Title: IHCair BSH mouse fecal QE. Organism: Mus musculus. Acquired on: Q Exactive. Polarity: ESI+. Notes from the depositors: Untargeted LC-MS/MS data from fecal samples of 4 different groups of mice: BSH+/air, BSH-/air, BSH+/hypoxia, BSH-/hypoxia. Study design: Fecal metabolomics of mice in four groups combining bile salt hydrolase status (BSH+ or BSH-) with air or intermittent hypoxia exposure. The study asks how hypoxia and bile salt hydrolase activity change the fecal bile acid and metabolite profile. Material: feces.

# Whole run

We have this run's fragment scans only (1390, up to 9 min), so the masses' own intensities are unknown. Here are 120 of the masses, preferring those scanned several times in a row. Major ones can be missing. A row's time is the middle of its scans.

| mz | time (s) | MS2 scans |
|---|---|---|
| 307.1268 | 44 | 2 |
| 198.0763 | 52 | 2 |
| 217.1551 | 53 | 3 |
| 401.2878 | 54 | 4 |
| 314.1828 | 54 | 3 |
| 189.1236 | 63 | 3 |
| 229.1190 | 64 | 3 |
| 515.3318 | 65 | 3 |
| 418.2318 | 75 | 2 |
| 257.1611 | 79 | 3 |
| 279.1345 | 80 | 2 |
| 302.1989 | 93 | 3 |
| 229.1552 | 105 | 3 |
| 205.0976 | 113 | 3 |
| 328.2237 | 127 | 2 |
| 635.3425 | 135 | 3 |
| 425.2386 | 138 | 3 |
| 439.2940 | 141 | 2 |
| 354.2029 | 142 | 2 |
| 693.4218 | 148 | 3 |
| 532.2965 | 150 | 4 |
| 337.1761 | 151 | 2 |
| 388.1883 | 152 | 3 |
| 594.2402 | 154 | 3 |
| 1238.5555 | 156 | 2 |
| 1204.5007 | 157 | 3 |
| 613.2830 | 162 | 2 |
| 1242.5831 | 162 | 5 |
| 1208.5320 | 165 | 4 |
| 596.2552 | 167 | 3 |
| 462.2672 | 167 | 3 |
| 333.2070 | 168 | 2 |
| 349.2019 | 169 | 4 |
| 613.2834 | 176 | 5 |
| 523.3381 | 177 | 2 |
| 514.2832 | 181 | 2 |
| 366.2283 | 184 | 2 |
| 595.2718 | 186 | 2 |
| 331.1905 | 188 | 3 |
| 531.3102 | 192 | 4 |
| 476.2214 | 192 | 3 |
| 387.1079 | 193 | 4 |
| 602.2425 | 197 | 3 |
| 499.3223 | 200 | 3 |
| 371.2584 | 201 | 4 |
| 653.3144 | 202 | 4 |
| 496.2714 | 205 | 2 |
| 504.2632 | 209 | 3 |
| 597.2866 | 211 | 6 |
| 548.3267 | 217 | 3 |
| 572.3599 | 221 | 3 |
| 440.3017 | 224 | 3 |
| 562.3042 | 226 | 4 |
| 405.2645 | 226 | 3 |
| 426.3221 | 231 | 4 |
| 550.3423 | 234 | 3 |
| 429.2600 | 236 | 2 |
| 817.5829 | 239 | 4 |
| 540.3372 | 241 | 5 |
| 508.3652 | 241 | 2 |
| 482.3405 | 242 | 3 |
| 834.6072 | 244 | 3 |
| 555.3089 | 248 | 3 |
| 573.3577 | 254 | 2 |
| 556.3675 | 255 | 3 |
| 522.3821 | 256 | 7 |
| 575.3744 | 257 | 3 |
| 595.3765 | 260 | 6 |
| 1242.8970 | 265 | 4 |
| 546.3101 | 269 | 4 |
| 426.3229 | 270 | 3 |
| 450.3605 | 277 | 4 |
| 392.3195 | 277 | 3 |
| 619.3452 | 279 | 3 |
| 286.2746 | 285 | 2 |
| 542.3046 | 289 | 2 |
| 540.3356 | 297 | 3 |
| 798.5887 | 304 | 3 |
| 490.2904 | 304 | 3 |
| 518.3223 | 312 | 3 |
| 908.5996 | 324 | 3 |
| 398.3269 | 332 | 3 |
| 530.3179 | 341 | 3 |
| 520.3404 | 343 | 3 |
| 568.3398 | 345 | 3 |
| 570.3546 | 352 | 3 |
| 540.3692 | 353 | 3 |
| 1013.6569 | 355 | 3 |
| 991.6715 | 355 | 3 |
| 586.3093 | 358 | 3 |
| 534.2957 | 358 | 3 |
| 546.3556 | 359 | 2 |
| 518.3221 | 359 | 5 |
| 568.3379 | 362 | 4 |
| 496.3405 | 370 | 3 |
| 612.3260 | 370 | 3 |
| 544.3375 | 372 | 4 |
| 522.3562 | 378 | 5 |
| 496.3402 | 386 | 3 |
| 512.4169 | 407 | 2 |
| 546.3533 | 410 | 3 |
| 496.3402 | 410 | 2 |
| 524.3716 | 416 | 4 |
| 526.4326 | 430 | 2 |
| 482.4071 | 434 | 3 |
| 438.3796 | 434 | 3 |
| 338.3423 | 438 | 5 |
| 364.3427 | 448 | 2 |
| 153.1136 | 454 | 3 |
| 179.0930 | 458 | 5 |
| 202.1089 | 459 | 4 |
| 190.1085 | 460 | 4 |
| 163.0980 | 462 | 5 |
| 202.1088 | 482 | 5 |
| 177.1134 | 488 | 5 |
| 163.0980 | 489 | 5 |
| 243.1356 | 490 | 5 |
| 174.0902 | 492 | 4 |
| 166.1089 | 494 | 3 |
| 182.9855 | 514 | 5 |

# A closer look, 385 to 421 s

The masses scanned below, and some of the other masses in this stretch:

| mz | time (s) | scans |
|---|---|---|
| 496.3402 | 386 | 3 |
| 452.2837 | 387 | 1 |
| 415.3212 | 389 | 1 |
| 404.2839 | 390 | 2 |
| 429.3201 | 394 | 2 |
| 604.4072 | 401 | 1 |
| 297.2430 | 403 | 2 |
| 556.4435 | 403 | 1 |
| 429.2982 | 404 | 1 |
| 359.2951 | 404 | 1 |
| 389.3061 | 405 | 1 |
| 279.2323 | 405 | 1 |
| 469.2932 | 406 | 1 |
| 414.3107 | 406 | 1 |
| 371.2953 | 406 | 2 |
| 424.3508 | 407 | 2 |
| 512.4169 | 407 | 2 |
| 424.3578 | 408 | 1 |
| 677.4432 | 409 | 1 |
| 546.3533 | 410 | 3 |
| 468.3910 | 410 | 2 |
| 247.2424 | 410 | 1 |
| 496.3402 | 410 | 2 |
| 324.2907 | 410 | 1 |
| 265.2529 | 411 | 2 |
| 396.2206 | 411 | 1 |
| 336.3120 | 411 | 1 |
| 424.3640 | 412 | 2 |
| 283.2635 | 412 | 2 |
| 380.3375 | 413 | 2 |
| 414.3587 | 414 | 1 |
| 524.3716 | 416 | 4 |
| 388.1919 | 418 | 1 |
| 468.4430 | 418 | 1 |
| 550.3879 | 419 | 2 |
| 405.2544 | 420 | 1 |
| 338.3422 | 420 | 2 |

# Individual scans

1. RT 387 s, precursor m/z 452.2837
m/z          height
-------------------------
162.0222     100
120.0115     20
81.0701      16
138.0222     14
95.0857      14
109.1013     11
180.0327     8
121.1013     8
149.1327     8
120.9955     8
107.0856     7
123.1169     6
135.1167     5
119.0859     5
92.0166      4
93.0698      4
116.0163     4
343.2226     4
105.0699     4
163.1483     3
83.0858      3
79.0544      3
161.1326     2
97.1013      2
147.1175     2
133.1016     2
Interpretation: [M+H]+ of C25H41NO4S; best candidate, uncertain: CC(=O)NC(CS(=O)CC=C(C)CCC=C(C)CCC=C(C)CCC=C(C)C)C(=O)O.
Structure candidates for C25H41NO4S [M+H]+, most likely first:
CC(=O)NC(CS(=O)CC=C(C)CCC=C(C)CCC=C(C)CCC=C(C)C)C(=O)O, p=52%
not listed, p=48%
Peak formulas, by exact mass:
180.0327 C5H10NO4S+
162.0222 C5H8NO3S+
149.1327 C11H17+
138.0222 C3H8NO3S+
135.1167 C10H15+
123.1169 C9H15+
121.1013 C9H13+
120.9955 C3H5O3S+
120.0115 C3H6NO2S+
119.0859 C9H11+
116.0163 C4H6NOS+
109.1013 C8H13+
107.0856 C8H11+
95.0857 C7H11+
93.0698 C7H9+
92.0166 C2H6NOS+
81.0701 C6H9+

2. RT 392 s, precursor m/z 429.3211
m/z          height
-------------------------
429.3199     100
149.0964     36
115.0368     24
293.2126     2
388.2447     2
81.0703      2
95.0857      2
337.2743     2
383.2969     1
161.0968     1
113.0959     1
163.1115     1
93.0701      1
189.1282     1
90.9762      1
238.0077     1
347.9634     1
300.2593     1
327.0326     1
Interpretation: Likely formula C22H46O6 ([M+Na]+, ion C22H46NaO6+).
Peak formulas, by exact mass:
429.3199 precursor
337.2743 C21H37O3+
149.0964 C10H13O+
115.0368 C3H8NaO3+
95.0857 C7H11+
81.0703 C6H9+

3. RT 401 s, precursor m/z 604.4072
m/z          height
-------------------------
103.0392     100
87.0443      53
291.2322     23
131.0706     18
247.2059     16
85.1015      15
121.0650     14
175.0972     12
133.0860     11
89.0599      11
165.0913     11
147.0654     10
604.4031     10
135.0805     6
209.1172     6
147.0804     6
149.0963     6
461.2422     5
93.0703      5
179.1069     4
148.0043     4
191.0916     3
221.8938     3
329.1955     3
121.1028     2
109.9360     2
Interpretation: [M+NH4]+ of C31H54O10; a weak lead is CCCCCCCCCc1ccc(OCCOCCOCCOCCOCCOCCOCCOCC(=O)O)cc1 or something close to it.
Structure candidates for C31H54O10 [M+NH4]+, most likely first:
CCCCCCCCCc1ccc(OCCOCCOCCOCCOCCOCCOCCOCC(=O)O)cc1, p=39%
CCC(C)CCC(CC)c1ccc(OCCOCCOCCOCCOCCOCCOCCOCC(=O)O)cc1, p=5%
CCCCCCC(C)(C)c1ccc(OCCOCCOCCOCCOCCOCCOCCOCC(=O)O)cc1 (in silico), p=3%
not listed, p=53%
Peak formulas, by exact mass:
604.4031 precursor
291.2322 C19H31O2+
247.2059 C17H27O+
209.1172 C12H17O3+
179.1069 C11H15O2+
175.0972 C8H15O4+
165.0913 C10H13O2+
149.0963 C10H13O+
147.0804 C10H11O+
147.0654 C6H11O4+
135.0805 C9H11O+
133.0860 C6H13O3+
131.0706 C6H11O3+
121.0650 C8H9O+
103.0392 C4H7O3+
93.0703 C7H9+
89.0599 C4H9O2+
87.0443 C4H7O2+
85.1015 C6H13+

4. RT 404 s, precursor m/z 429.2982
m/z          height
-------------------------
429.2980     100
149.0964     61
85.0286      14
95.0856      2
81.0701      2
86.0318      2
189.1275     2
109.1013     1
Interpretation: Likely Methyl Deoxycholate, COC(=O)CCC(C)C1CCC2C3CCC4CC(O)CCC4(C)C3CC(O)C12C or a close isomer (C25H42O4, [M+Na]+). This ion alone may not settle the call.
Peak formulas, by exact mass:
429.2980 precursor
149.0964 C10H13O+
85.0286 C4H5O2+

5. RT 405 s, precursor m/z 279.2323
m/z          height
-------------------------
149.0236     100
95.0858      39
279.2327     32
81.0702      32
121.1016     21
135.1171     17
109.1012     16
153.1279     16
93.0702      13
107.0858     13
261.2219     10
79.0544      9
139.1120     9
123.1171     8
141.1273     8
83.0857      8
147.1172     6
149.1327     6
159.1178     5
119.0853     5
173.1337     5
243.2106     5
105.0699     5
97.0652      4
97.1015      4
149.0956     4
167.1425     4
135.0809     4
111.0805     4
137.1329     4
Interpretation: Composition C18H31O2+; not identified further.
Peak formulas, by exact mass:
279.2327 precursor
261.2219 C18H29O+ (H2O lost)
243.2106 C18H27+ (2 H2O lost)
153.1279 C10H17O+
149.1327 C11H17+
149.0956 C10H13O+
147.1172 C11H15+
141.1273 C9H17O+
139.1120 C9H15O+
135.1171 C10H15+
123.1171 C9H15+
121.1016 C9H13+
119.0853 C9H11+
109.1012 C8H13+
107.0858 C8H11+
105.0699 C8H9+
97.1015 C7H13+
97.0652 C6H9O+
95.0858 C7H11+
93.0702 C7H9+
83.0857 C6H11+
81.0702 C6H9+
79.0544 C6H7+

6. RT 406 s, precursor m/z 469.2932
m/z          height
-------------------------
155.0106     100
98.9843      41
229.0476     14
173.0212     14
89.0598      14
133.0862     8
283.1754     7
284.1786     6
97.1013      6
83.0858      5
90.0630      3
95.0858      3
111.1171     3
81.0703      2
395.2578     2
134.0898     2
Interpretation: Probably LPG O-16:1, C22H45O8P, as [M+H]+.
Peak formulas, by exact mass:
229.0476 C6H14O7P+
173.0212 C3H10O6P+
155.0106 C3H8O5P+
133.0862 C6H13O3+
98.9843 H4O4P+
97.1013 C7H13+
89.0598 C4H9O2+
83.0858 C6H11+

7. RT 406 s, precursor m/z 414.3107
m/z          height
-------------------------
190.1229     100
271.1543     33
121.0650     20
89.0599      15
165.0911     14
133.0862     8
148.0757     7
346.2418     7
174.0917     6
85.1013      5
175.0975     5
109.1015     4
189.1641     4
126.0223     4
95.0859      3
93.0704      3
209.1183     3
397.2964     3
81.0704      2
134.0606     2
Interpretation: Low-mass fragments fit 133.0862 C6H13O3+, 121.0650 C8H9O+, 89.0599 C4H9O2+, 85.1013 C6H13+.

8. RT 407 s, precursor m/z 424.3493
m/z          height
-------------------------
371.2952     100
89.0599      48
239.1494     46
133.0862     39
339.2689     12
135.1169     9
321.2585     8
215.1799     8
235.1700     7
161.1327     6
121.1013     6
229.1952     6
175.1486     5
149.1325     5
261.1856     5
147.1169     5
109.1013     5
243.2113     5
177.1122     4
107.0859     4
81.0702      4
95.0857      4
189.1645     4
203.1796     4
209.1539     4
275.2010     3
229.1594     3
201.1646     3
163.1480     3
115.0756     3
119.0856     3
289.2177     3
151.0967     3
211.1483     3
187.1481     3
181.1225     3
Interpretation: Low-mass fragments fit 161.1327 C12H17+, 149.1325 C11H17+, 135.1169 C10H15+, 133.0862 C6H13O3+, 121.1013 C9H13+, 89.0599 C4H9O2+. Possible markers: 133.0862 (polyethylene glycol unit), 89.0599 (polyethylene glycol unit).

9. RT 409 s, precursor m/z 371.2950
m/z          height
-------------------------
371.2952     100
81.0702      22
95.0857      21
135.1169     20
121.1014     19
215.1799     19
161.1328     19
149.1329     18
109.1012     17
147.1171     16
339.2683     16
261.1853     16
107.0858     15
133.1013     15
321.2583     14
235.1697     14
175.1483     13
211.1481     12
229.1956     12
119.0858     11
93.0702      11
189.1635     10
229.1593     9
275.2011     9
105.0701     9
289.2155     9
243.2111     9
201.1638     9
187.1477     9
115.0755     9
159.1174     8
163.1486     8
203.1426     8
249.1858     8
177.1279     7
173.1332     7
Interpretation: Composition C25H39O2+; not identified further.
Peak formulas, by exact mass:
371.2952 precursor
339.2683 C24H35O+ (CH4O lost)
321.2583 C24H33+
289.2155 C19H29O2+ (C6H10 lost)
275.2011 C18H27O2+ (C7H12 lost)
261.1853 C17H25O2+
249.1858 C16H25O2+
243.2111 C18H27+
235.1697 C15H23O2+
229.1956 C17H25+
229.1593 C16H21O+
215.1799 C16H23+
211.1481 C16H19+
203.1426 C14H19O+
201.1638 C15H21+
189.1635 C14H21+
187.1477 C14H19+
177.1279 C12H17O+
175.1483 C13H19+
173.1332 C13H17+
163.1486 C12H19+
161.1328 C12H17+
159.1174 C12H15+
149.1329 C11H17+
147.1171 C11H15+
135.1169 C10H15+
133.1013 C10H13+
121.1014 C9H13+
119.0858 C9H11+
115.0755 C6H11O2+
109.1012 C8H13+
107.0858 C8H11+
105.0701 C8H9+
95.0857 C7H11+
93.0702 C7H9+
81.0702 C6H9+

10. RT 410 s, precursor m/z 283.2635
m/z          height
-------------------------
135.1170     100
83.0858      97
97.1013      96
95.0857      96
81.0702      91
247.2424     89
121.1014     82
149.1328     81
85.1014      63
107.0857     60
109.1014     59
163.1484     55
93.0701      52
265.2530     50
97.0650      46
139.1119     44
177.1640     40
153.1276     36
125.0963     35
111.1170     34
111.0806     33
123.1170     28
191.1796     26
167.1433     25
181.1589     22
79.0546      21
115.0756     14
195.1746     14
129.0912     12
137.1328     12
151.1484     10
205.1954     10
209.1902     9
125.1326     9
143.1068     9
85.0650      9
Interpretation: Composition C18H35O2+; not identified further.
Peak formulas, by exact mass:
265.2530 C18H33O+ (H2O lost)
247.2424 C18H31+ (2 H2O lost)
209.1902 C14H25O+ (C4H10O lost)
205.1954 C15H25+
195.1746 C13H23O+ (C5H12O lost)
181.1589 C12H21O+
167.1433 C11H19O+
153.1276 C10H17O+
151.1484 C11H19+
149.1328 C11H17+
143.1068 C8H15O2+
139.1119 C9H15O+
137.1328 C10H17+
135.1170 C10H15+
129.0912 C7H13O2+
125.1326 C9H17+
125.0963 C8H13O+
123.1170 C9H15+
121.1014 C9H13+
115.0756 C6H11O2+
111.1170 C8H15+
111.0806 C7H11O+
109.1014 C8H13+
107.0857 C8H11+
97.1013 C7H13+
97.0650 C6H9O+
95.0857 C7H11+
93.0701 C7H9+
85.1014 C6H13+
85.0650 C5H9O+
83.0858 C6H11+
81.0702 C6H9+
79.0546 C6H7+

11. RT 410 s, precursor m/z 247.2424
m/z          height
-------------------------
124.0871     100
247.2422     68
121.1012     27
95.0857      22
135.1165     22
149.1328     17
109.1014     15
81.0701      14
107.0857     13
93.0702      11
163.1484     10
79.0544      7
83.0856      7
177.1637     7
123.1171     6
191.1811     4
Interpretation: Composition C18H31+; not identified further.
Structure candidates, most likely first:
octadeca-7,9,12-trien-6-ol, CCCCCC=CCC=CC=CC(O)CCCCC as [M+H-H2O]+, p=16%
octadeca-9,12,15-trien-8-ol, CCC=CCC=CCC=CC(O)CCCCCCC as [M+H-H2O]+, p=8%
octadeca-3,6,9,12-tetraene, CCC=CCC=CCC=CCC=CCCCCC as [M+H]+, p=6%
not listed, p=70%
Peak formulas, by exact mass:
247.2422 precursor
177.1637 C13H21+ (C5H10 lost)
163.1484 C12H19+ (C6H12 lost)
149.1328 C11H17+ (C7H14 lost)
135.1165 C10H15+
123.1171 C9H15+
121.1012 C9H13+
109.1014 C8H13+
107.0857 C8H11+
95.0857 C7H11+
93.0702 C7H9+
83.0856 C6H11+
81.0701 C6H9+
79.0544 C6H7+

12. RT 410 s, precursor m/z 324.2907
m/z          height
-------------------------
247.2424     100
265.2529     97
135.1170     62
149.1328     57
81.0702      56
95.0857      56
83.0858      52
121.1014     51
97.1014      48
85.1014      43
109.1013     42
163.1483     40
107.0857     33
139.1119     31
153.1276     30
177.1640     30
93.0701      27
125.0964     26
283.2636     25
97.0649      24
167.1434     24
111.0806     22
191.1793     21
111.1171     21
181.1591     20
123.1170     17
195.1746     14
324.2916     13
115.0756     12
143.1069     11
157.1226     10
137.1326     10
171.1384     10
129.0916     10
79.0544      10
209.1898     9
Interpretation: Best ion formula, uncertain: C20H38NO2+.
Peak formulas, by exact mass:
324.2916 precursor
283.2636 C18H35O2+ (C2H3N lost)
265.2529 C18H33O+ (C2H5NO lost)
247.2424 C18H31+ (C2H7NO2 lost)
209.1898 C14H25O+
195.1746 C13H23O+
191.1793 C14H23+
181.1591 C12H21O+
177.1640 C13H21+
171.1384 C10H19O2+
167.1434 C11H19O+
163.1483 C12H19+
157.1226 C9H17O2+
153.1276 C10H17O+
149.1328 C11H17+
143.1069 C8H15O2+
139.1119 C9H15O+
137.1326 C10H17+
135.1170 C10H15+
129.0916 C7H13O2+
125.0964 C8H13O+
123.1170 C9H15+
121.1014 C9H13+
115.0756 C6H11O2+
111.1171 C8H15+
111.0806 C7H11O+
109.1013 C8H13+
107.0857 C8H11+
97.1014 C7H13+
97.0649 C6H9O+
95.0857 C7H11+
93.0701 C7H9+
85.1014 C6H13+
83.0858 C6H11+
81.0702 C6H9+
79.0544 C6H7+

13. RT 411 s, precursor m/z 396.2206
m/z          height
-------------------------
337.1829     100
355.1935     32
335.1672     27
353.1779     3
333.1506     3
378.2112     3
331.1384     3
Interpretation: Formula candidates: C21H34NO4S+, score 0.82. The first would be C21H33NO4S as [M+H]+. Under C21H34NO4S+: fragment formulas: 355.1935 C19H31O4S+, 337.1829 C19H29O3S+, 335.1672 C19H27O3S+.

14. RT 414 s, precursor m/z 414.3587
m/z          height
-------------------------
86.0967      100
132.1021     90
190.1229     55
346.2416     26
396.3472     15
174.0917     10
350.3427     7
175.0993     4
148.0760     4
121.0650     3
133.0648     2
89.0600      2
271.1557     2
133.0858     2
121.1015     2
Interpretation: Level 3: related to the [M+H]+ ion of 3-hydroxyhexadecanoyl leucine, CCCCCCCCCCCCCC(O)CC(=O)NC(CC(C)C)C(=O)O, with +C2H4 (+28.0313 Da). Likely C24H47NO4, observed as [M+H]+. The link is tentative.
Peak formulas, by exact mass:
396.3472 C24H46NO3+ (H2O lost)
350.3427 C23H44NO+ (CH2O2 + H2O lost)
132.1021 C6H14NO2+
121.1015 C9H13+
86.0967 C5H12N+

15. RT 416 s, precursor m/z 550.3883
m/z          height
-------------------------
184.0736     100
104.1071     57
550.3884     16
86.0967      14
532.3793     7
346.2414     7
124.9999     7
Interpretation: Level 3: LPC 20:1 | C28H56NO7P | [M+H]+.
Peak formulas, by exact mass:
550.3884 precursor
532.3793 C28H55NO6P+ (H2O lost)
184.0736 C5H15NO4P+
124.9999 C2H6O4P+
104.1071 C5H14NO+
86.0967 C5H12N+

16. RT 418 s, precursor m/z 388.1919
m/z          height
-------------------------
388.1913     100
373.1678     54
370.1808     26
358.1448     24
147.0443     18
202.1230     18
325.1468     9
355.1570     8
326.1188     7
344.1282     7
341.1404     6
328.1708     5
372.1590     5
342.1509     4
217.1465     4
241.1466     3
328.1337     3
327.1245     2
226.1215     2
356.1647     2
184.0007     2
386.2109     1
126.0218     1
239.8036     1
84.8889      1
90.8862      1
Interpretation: Likely formula C25H25NO3 ([M+H]+, ion C25H26NO3+).
Peak formulas, by exact mass:
388.1913 precursor
373.1678 C24H23NO3+•
372.1590 C24H22NO3+ (CH4 lost)
370.1808 C25H24NO2+ (H2O lost)
358.1448 C23H20NO3+ (C2H6 lost)
355.1570 C24H21NO2+•
344.1282 C22H18NO3+ (C3H8 lost)
342.1509 C23H20NO2+ (C2H6O lost)
341.1404 C23H19NO2+•
328.1708 C23H22NO+ (C2H4O2 lost)
328.1337 C22H18NO2+ (C3H8O lost)
326.1188 C22H16NO2+
325.1468 C23H19NO+•
202.1230 C13H16NO+
147.0443 C9H7O2+

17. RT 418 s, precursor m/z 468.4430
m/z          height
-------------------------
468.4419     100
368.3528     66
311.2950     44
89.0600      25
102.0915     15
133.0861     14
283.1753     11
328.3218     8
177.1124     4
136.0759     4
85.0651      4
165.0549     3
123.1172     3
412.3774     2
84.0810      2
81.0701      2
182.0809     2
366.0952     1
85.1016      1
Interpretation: [M+H]+ of C29H57NO3; a weak lead is CCCCCCCCCCCCCCCCCC(=O)OCCN1C(C)(C)CC(O)CC1(C)C or something close to it.
Peak formulas, by exact mass:
468.4419 precursor
368.3528 C23H46NO2+
328.3218 C20H42NO2+
311.2950 C20H39O2+
136.0759 C8H10NO+
123.1172 C9H15+
102.0915 C5H12NO+
85.0651 C5H9O+

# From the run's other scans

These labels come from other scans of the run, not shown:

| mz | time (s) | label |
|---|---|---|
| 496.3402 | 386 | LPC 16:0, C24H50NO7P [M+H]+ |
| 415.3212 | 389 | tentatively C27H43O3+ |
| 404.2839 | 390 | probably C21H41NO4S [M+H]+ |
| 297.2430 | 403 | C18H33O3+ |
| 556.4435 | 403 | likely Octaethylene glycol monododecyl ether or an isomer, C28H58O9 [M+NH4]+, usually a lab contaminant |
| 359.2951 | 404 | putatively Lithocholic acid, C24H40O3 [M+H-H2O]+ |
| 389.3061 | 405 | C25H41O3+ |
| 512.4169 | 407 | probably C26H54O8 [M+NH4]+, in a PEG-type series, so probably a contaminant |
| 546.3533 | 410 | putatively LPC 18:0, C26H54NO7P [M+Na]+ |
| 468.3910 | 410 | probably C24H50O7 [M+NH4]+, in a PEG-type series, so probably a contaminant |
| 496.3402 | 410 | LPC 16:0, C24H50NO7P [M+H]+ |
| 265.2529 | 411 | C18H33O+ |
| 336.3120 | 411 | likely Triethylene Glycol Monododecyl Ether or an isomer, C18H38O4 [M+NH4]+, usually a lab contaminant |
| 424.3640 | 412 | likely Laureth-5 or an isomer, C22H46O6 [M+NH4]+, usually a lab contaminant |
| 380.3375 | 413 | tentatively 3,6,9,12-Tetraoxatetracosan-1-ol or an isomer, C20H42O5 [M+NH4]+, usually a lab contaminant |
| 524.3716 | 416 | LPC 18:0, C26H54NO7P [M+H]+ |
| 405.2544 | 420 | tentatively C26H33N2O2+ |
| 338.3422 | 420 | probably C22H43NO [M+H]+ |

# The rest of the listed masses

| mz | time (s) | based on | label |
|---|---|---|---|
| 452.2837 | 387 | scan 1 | tentatively CC(=O)NC(CS(=O)CC=C(C)CCC=C(C)CCC=C(C)CCC=C(C)C)C(=O)O, C25H41NO4S [M+H]+ |
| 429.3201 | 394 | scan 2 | probably C22H46O6 [M+Na]+ |
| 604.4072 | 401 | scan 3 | tentatively CCCCCCCCCc1ccc(OCCOCCOCCOCCOCCOCCOCCOCC(=O)O)cc1 or an isomer, C31H54O10 [M+NH4]+, usually a lab contaminant |
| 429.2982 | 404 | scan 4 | likely Methyl Deoxycholate or an isomer, C25H42O4 [M+Na]+ |
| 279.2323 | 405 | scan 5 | C18H31O2+ |
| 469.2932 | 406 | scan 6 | likely LPG O-16:1, C22H45O8P [M+H]+ |
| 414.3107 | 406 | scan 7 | not assigned |
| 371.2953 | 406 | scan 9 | C25H39O2+ |
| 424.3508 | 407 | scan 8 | not assigned |
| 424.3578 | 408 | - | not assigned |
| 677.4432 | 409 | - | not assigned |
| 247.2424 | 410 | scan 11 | C18H31+ |
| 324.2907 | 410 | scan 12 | tentatively C20H38NO2+ |
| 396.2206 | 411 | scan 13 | not assigned |
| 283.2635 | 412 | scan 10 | C18H35O2+ |
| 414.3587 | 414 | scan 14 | probably C24H47NO4 [M+H]+ |
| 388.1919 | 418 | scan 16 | probably C25H25NO3 [M+H]+ |
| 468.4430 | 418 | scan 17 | tentatively CCCCCCCCCCCCCCCCCC(=O)OCCN1C(C)(C)CC(O)CC1(C)C or an isomer, C29H57NO3 [M+H]+, usually a lab contaminant |
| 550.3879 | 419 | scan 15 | LPC 20:1, C28H56NO7P [M+H]+ |